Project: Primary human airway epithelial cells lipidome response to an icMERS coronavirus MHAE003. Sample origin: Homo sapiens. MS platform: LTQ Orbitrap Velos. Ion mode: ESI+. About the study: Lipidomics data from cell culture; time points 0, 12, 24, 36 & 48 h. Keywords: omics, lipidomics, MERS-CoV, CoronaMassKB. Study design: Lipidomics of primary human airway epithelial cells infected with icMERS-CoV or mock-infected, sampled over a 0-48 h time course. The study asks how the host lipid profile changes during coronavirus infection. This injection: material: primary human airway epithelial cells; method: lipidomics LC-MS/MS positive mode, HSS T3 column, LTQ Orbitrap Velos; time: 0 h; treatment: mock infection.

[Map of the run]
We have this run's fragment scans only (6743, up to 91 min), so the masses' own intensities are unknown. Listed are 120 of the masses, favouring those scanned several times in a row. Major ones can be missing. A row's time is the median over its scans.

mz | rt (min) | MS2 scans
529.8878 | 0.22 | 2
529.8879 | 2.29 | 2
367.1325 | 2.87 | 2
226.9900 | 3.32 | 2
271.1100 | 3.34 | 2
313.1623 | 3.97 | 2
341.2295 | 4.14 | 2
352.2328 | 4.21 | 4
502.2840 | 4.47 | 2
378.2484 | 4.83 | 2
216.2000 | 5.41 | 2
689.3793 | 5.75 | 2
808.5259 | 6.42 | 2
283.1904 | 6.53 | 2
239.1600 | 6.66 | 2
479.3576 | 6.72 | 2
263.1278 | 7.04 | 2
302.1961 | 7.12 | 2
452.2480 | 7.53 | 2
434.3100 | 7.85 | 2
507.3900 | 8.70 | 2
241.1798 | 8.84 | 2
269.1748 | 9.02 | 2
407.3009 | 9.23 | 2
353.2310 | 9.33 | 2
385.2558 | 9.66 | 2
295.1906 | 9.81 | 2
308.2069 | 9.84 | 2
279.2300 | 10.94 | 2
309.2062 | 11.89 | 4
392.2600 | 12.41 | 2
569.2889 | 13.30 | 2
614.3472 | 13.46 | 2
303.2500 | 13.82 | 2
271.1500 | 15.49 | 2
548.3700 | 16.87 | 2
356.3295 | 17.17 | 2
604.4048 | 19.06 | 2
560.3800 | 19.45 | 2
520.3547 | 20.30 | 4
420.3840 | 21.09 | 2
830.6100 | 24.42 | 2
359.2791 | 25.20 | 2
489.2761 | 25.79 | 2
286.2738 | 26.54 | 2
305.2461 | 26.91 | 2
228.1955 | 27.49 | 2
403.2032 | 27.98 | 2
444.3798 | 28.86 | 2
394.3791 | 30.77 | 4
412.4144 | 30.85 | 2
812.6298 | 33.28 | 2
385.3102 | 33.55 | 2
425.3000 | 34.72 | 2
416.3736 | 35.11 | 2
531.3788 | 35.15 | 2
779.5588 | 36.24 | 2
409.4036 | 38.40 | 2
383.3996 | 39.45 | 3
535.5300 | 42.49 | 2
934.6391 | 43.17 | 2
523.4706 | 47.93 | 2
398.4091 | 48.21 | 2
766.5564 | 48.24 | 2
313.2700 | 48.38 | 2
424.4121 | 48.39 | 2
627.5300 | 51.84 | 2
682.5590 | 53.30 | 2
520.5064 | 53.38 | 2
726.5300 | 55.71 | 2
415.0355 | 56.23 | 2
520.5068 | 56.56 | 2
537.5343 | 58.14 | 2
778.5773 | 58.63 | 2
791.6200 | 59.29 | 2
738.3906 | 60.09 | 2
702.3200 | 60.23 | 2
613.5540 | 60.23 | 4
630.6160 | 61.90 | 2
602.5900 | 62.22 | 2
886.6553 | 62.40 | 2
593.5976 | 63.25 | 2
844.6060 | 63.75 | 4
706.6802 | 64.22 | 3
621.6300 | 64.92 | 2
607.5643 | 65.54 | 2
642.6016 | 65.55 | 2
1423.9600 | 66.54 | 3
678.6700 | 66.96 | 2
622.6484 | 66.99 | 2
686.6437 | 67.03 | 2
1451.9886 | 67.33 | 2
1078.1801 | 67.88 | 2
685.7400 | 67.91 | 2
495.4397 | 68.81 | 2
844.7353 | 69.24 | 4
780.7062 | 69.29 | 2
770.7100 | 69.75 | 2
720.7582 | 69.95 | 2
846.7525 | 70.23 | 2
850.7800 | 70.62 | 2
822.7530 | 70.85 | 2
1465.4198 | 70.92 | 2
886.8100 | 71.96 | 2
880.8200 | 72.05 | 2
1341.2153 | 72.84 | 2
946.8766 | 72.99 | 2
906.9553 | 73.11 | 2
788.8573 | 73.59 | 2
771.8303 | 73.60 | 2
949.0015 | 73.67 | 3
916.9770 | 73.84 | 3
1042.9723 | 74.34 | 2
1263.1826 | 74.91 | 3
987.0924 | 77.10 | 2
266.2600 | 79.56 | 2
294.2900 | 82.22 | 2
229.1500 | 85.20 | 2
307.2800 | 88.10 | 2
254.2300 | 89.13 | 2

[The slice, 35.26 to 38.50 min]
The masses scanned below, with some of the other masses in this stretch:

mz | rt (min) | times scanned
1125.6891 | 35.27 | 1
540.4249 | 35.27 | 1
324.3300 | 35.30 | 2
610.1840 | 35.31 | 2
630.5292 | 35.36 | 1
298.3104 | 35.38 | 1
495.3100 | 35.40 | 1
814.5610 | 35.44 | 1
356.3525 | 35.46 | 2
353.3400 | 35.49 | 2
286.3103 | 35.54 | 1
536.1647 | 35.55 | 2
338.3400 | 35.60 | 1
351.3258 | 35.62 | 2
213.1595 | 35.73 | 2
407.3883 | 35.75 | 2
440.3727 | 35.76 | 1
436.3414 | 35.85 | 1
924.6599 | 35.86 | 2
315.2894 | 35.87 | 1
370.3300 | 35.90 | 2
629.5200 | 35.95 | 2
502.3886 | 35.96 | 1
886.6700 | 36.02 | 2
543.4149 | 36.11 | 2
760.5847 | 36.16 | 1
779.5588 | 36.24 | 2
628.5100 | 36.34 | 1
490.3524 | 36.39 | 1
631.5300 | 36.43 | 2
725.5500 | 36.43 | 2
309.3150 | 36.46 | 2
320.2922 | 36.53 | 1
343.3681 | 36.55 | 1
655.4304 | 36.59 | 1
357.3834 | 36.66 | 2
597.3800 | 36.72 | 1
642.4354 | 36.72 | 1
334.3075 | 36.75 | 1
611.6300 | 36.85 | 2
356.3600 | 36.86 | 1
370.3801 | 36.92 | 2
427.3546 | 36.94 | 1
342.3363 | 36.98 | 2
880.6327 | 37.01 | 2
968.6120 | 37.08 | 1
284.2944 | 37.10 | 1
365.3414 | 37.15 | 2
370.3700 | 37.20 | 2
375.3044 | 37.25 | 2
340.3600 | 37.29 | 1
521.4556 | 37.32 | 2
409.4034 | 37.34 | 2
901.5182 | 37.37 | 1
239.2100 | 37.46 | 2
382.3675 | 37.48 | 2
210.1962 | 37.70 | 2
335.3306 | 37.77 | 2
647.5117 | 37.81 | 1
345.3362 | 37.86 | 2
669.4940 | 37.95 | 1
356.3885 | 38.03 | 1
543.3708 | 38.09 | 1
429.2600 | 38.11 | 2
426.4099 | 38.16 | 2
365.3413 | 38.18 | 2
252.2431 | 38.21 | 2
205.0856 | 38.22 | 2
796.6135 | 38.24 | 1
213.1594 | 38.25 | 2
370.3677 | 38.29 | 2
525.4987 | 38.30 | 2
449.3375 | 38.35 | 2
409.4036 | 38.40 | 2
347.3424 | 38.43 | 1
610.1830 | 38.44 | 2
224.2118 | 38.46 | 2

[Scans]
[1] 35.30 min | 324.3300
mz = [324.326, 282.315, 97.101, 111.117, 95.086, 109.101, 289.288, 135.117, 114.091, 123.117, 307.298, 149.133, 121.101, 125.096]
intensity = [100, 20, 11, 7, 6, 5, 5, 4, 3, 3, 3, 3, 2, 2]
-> Low-mass fragments fit 123.117 C9H15+, 111.117 C8H15+, 109.101 C8H13+, 97.101 C7H13+, 95.086 C7H11+. No formula scored well. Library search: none.

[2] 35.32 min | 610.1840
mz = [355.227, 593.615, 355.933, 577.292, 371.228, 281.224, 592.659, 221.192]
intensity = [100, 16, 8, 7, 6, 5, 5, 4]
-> Reads as siloxane background ion. A better scan would help confirm this. (p = 0.93)

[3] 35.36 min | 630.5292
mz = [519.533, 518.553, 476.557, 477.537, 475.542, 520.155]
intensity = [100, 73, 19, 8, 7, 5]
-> Reads as inorganic or metal-containing ion. A better scan would help confirm this. (p = 0.78)

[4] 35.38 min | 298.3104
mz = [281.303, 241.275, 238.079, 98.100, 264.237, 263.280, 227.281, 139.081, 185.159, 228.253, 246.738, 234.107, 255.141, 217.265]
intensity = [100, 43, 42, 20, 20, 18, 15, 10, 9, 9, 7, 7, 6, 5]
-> Tentative composition C19H40NO+. Some main peaks are unassigned, so the spectrum may be mixed.

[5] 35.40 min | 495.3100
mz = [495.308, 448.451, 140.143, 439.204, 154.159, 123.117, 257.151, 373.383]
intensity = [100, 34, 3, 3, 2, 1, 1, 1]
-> Low-mass fragments fit 154.159 C10H20N+, 140.143 C9H18N+. No formula scored well. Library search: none.

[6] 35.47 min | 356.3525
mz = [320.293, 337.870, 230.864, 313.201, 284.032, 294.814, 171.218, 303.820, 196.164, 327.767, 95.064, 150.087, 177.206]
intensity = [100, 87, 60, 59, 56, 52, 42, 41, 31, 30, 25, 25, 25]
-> Composition C22H46NO2+; not identified further. A better scan would help confirm this. Some main peaks are unassigned, so the spectrum may be mixed.

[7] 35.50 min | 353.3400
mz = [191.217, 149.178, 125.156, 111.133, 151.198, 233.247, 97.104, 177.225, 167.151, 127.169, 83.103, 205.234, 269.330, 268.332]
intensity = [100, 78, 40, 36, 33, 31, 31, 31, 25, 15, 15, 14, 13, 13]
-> Composition C23H45O2+; not identified further. A better scan would help confirm this. Some main peaks are unassigned, so the spectrum may be mixed.

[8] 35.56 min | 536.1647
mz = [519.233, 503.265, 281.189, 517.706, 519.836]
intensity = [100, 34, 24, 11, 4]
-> Reads as siloxane background ion. A better scan would help confirm this. (p = 0.93)

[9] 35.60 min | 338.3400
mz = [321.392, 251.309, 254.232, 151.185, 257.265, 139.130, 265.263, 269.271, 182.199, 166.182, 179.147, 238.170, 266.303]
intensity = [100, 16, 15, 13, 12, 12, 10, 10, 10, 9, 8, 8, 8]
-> Tentative composition C22H44NO+. A better scan would help confirm this. Some main peaks are unassigned, so the spectrum may be mixed.

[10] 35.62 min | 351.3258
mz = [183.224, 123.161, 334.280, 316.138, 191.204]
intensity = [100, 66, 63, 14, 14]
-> Composition C23H43O2+; not identified further. A better scan would help confirm this. Some main peaks are unassigned, so the spectrum may be mixed.

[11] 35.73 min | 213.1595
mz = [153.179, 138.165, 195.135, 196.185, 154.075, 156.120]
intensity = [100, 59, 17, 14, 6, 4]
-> Tentative composition C11H21N2O2+. A better scan would help confirm this. Some main peaks are unassigned, so the spectrum may be mixed.

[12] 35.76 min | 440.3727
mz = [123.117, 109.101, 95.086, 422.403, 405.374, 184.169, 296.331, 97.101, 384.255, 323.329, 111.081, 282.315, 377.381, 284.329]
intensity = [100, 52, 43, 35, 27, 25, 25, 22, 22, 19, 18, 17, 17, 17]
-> Tentative composition C26H50NO4+. (p = 0.80)

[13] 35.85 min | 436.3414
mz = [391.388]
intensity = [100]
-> Tentative composition C26H46NO4+. Some main peaks are unassigned, so the spectrum may be mixed.

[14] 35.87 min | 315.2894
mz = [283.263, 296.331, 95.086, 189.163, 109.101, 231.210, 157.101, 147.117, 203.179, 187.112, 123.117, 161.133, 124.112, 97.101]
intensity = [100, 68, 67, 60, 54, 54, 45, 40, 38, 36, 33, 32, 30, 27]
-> Precursor loses CH4O to 283.263. Ion C19H39O3+, likely [M+H]+ of C19H38O3; structure open. (p = 0.89).
Possible structures for C19H38O3 [M+H]+ (probability): 2-methoxyethyl hexadecanoate, CCCCCCCCCCCCCCCC(=O)OCCOC (0.35) | none of these (0.65)

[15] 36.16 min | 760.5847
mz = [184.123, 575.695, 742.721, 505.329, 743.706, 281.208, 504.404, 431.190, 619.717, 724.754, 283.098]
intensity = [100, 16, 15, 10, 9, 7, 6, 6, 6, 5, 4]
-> Tentative composition C42H83NO8P+.

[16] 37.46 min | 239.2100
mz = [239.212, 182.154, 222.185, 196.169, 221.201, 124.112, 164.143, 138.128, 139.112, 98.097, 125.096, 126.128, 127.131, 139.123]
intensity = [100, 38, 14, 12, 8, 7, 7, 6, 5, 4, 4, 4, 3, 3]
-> Composition C14H27N2O+; not identified further. (p = 0.95)

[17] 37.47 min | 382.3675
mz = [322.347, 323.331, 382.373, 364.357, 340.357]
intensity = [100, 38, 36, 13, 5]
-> Ion C24H48NO2+, likely [M+H]+ of C24H47NO2; structure open. (p = 0.94)

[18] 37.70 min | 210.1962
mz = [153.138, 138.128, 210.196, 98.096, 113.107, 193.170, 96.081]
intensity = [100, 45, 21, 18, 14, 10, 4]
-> Ion C12H24N3+, likely [M+H]+ of C12H23N3; structure open. (p = 0.85)

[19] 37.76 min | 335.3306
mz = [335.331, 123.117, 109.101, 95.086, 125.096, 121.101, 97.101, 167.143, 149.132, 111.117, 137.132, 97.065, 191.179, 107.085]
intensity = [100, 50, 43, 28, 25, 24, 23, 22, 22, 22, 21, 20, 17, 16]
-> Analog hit: Lactobacillic acid | CCCCCCC1CC1CCCCCCCCCC(=O)O | [M+H-H2O]+ | delta +56.0626 | +C4H8. 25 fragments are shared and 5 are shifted. That gives C23H43O+. Treat the relationship as a lead only.

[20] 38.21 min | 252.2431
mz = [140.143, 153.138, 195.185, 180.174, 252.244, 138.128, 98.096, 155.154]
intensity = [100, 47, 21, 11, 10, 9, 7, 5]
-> Ion C15H30N3+, likely [M+H]+ of C15H29N3; structure open. (p = 0.98)

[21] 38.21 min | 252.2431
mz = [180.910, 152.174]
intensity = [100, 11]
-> Composition C15H30N3+; not identified further. A better scan would help confirm this. Some main peaks are unassigned, so the spectrum may be mixed.

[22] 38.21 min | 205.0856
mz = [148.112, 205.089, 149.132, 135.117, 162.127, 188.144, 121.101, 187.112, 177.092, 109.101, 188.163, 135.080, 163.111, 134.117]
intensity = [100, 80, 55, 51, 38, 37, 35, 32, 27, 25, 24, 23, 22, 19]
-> Precursor loses CO to 177.092. Tentative composition C12H13O3+. A better scan would help confirm this.

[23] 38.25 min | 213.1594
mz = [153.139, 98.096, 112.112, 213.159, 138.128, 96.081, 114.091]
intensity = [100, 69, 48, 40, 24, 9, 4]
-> Ion C11H21N2O2+, likely [M+H]+ of C11H20N2O2; structure open. (p = 0.90)

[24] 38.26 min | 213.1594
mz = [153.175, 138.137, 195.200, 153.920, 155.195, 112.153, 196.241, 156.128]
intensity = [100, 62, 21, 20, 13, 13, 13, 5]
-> Tentative composition C11H21N2O2+. A better scan would help confirm this. Some main peaks are unassigned, so the spectrum may be mixed.

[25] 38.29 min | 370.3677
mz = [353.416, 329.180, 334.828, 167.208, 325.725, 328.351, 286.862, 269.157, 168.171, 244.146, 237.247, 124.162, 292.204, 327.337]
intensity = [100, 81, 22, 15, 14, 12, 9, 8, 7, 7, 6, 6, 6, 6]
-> Tentative composition C23H48NO2+. A better scan would help confirm this. Some main peaks are unassigned, so the spectrum may be mixed.

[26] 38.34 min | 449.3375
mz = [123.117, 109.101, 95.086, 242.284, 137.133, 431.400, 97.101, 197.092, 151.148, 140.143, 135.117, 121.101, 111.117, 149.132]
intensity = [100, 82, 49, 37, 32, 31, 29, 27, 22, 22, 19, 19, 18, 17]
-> Low-mass fragments fit 137.133 C10H17+, 123.117 C9H15+, 109.101 C8H13+, 97.101 C7H13+, 95.086 C7H11+. Candidate ion formulas, none certain: C26H45N2O4+ 0.39. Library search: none.

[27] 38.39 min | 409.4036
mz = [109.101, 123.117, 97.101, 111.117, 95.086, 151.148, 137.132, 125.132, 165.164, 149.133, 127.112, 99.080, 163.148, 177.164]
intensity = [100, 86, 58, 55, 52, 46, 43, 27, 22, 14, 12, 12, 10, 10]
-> Ion C27H53O2+, likely [M+H]+ of C27H52O2; structure open. (p = 0.94)

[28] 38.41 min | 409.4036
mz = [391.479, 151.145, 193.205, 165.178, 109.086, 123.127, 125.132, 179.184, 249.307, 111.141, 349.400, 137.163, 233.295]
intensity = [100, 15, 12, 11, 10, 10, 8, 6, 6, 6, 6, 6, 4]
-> Composition C27H53O2+; not identified further. A better scan would help confirm this. Some main peaks are unassigned, so the spectrum may be mixed.

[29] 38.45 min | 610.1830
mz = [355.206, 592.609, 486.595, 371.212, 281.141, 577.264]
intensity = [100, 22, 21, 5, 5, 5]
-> Reads as siloxane background ion. A better scan would help confirm this. (p = 0.93)

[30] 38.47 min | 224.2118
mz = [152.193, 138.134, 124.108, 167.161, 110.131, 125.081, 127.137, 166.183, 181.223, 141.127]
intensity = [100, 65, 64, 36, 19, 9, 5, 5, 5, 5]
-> Composition C13H26N3+; not identified further. A better scan would help confirm this. Some main peaks are unassigned, so the spectrum may be mixed.

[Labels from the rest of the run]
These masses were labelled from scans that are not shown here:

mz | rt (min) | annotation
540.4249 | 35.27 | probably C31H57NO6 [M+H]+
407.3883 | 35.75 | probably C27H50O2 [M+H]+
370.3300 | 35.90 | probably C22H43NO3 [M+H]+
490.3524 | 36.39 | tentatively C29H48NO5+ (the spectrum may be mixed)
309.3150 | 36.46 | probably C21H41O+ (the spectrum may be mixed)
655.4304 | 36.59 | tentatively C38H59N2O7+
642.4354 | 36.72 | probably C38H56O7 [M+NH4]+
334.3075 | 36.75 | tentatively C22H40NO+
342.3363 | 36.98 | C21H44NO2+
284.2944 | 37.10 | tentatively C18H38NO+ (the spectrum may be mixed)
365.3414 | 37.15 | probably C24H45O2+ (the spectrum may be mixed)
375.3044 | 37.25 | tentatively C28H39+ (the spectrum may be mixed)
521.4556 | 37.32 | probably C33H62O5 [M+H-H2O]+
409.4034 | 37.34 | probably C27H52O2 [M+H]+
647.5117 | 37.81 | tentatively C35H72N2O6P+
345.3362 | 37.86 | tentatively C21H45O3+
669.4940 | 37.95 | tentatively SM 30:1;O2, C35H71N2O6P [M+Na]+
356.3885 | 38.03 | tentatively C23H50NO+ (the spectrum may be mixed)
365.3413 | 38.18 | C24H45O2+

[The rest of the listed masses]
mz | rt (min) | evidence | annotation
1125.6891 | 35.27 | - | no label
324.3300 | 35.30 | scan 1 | no label
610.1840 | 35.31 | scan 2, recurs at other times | probably a siloxane background ion (perhaps background, or a peak's tail)
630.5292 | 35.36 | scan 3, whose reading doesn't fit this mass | no label
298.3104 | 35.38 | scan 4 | tentatively C19H40NO+ (the spectrum may be mixed)
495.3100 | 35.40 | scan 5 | no label
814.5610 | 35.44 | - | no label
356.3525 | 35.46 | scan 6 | probably C22H46NO2+ (the spectrum may be mixed)
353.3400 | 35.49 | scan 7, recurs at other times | probably C23H45O2+ (the spectrum may be mixed) (perhaps background, or a peak's tail)
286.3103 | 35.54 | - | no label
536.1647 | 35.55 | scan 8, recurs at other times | probably a siloxane background ion (perhaps background, or a peak's tail)
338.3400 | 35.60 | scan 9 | tentatively C22H44NO+ (the spectrum may be mixed)
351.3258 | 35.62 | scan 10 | probably C23H43O2+ (the spectrum may be mixed)
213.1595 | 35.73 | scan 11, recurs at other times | tentatively C11H21N2O2+ (the spectrum may be mixed) (perhaps background, or a peak's tail)
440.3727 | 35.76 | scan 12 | tentatively C26H50NO4+
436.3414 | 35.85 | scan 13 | tentatively C26H46NO4+ (the spectrum may be mixed)
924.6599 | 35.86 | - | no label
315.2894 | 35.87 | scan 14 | probably C19H38O3 [M+H]+
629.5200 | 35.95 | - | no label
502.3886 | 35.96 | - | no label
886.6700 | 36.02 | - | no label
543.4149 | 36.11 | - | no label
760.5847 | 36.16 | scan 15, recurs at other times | tentatively C42H83NO8P+ (perhaps background, or a peak's tail)
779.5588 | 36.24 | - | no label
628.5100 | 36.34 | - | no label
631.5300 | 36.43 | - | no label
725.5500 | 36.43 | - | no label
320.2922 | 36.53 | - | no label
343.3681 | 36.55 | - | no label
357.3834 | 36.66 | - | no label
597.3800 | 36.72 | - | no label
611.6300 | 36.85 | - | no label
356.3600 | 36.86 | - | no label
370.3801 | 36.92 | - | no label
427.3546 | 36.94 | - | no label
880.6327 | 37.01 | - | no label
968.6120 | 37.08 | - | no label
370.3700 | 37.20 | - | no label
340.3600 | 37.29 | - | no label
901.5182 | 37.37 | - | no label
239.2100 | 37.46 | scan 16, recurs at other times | C14H27N2O+ (perhaps background, or a peak's tail)
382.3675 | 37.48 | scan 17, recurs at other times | probably C24H47NO2 [M+H]+ (perhaps background, or a peak's tail)
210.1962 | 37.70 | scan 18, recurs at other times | probably C12H23N3 [M+H]+ (perhaps background, or a peak's tail)
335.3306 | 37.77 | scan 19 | C23H43O+
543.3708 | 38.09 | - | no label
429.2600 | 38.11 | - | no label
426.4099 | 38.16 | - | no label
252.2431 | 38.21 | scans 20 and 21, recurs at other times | probably C15H29N3 [M+H]+ (perhaps background, or a peak's tail)
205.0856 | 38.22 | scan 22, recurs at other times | tentatively C12H13O3+ (perhaps background, or a peak's tail)
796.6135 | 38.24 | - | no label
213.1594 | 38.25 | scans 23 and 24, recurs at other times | probably C11H20N2O2 [M+H]+ (perhaps background, or a peak's tail)
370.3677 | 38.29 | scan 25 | tentatively C23H48NO2+ (the spectrum may be mixed)
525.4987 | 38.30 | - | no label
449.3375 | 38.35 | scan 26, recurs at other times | no label (perhaps background, or a peak's tail)
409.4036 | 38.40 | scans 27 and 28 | probably C27H52O2 [M+H]+
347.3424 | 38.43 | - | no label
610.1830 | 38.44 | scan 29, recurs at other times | probably a siloxane background ion (perhaps background, or a peak's tail)
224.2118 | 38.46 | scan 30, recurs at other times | probably C13H26N3+ (the spectrum may be mixed) (perhaps background, or a peak's tail)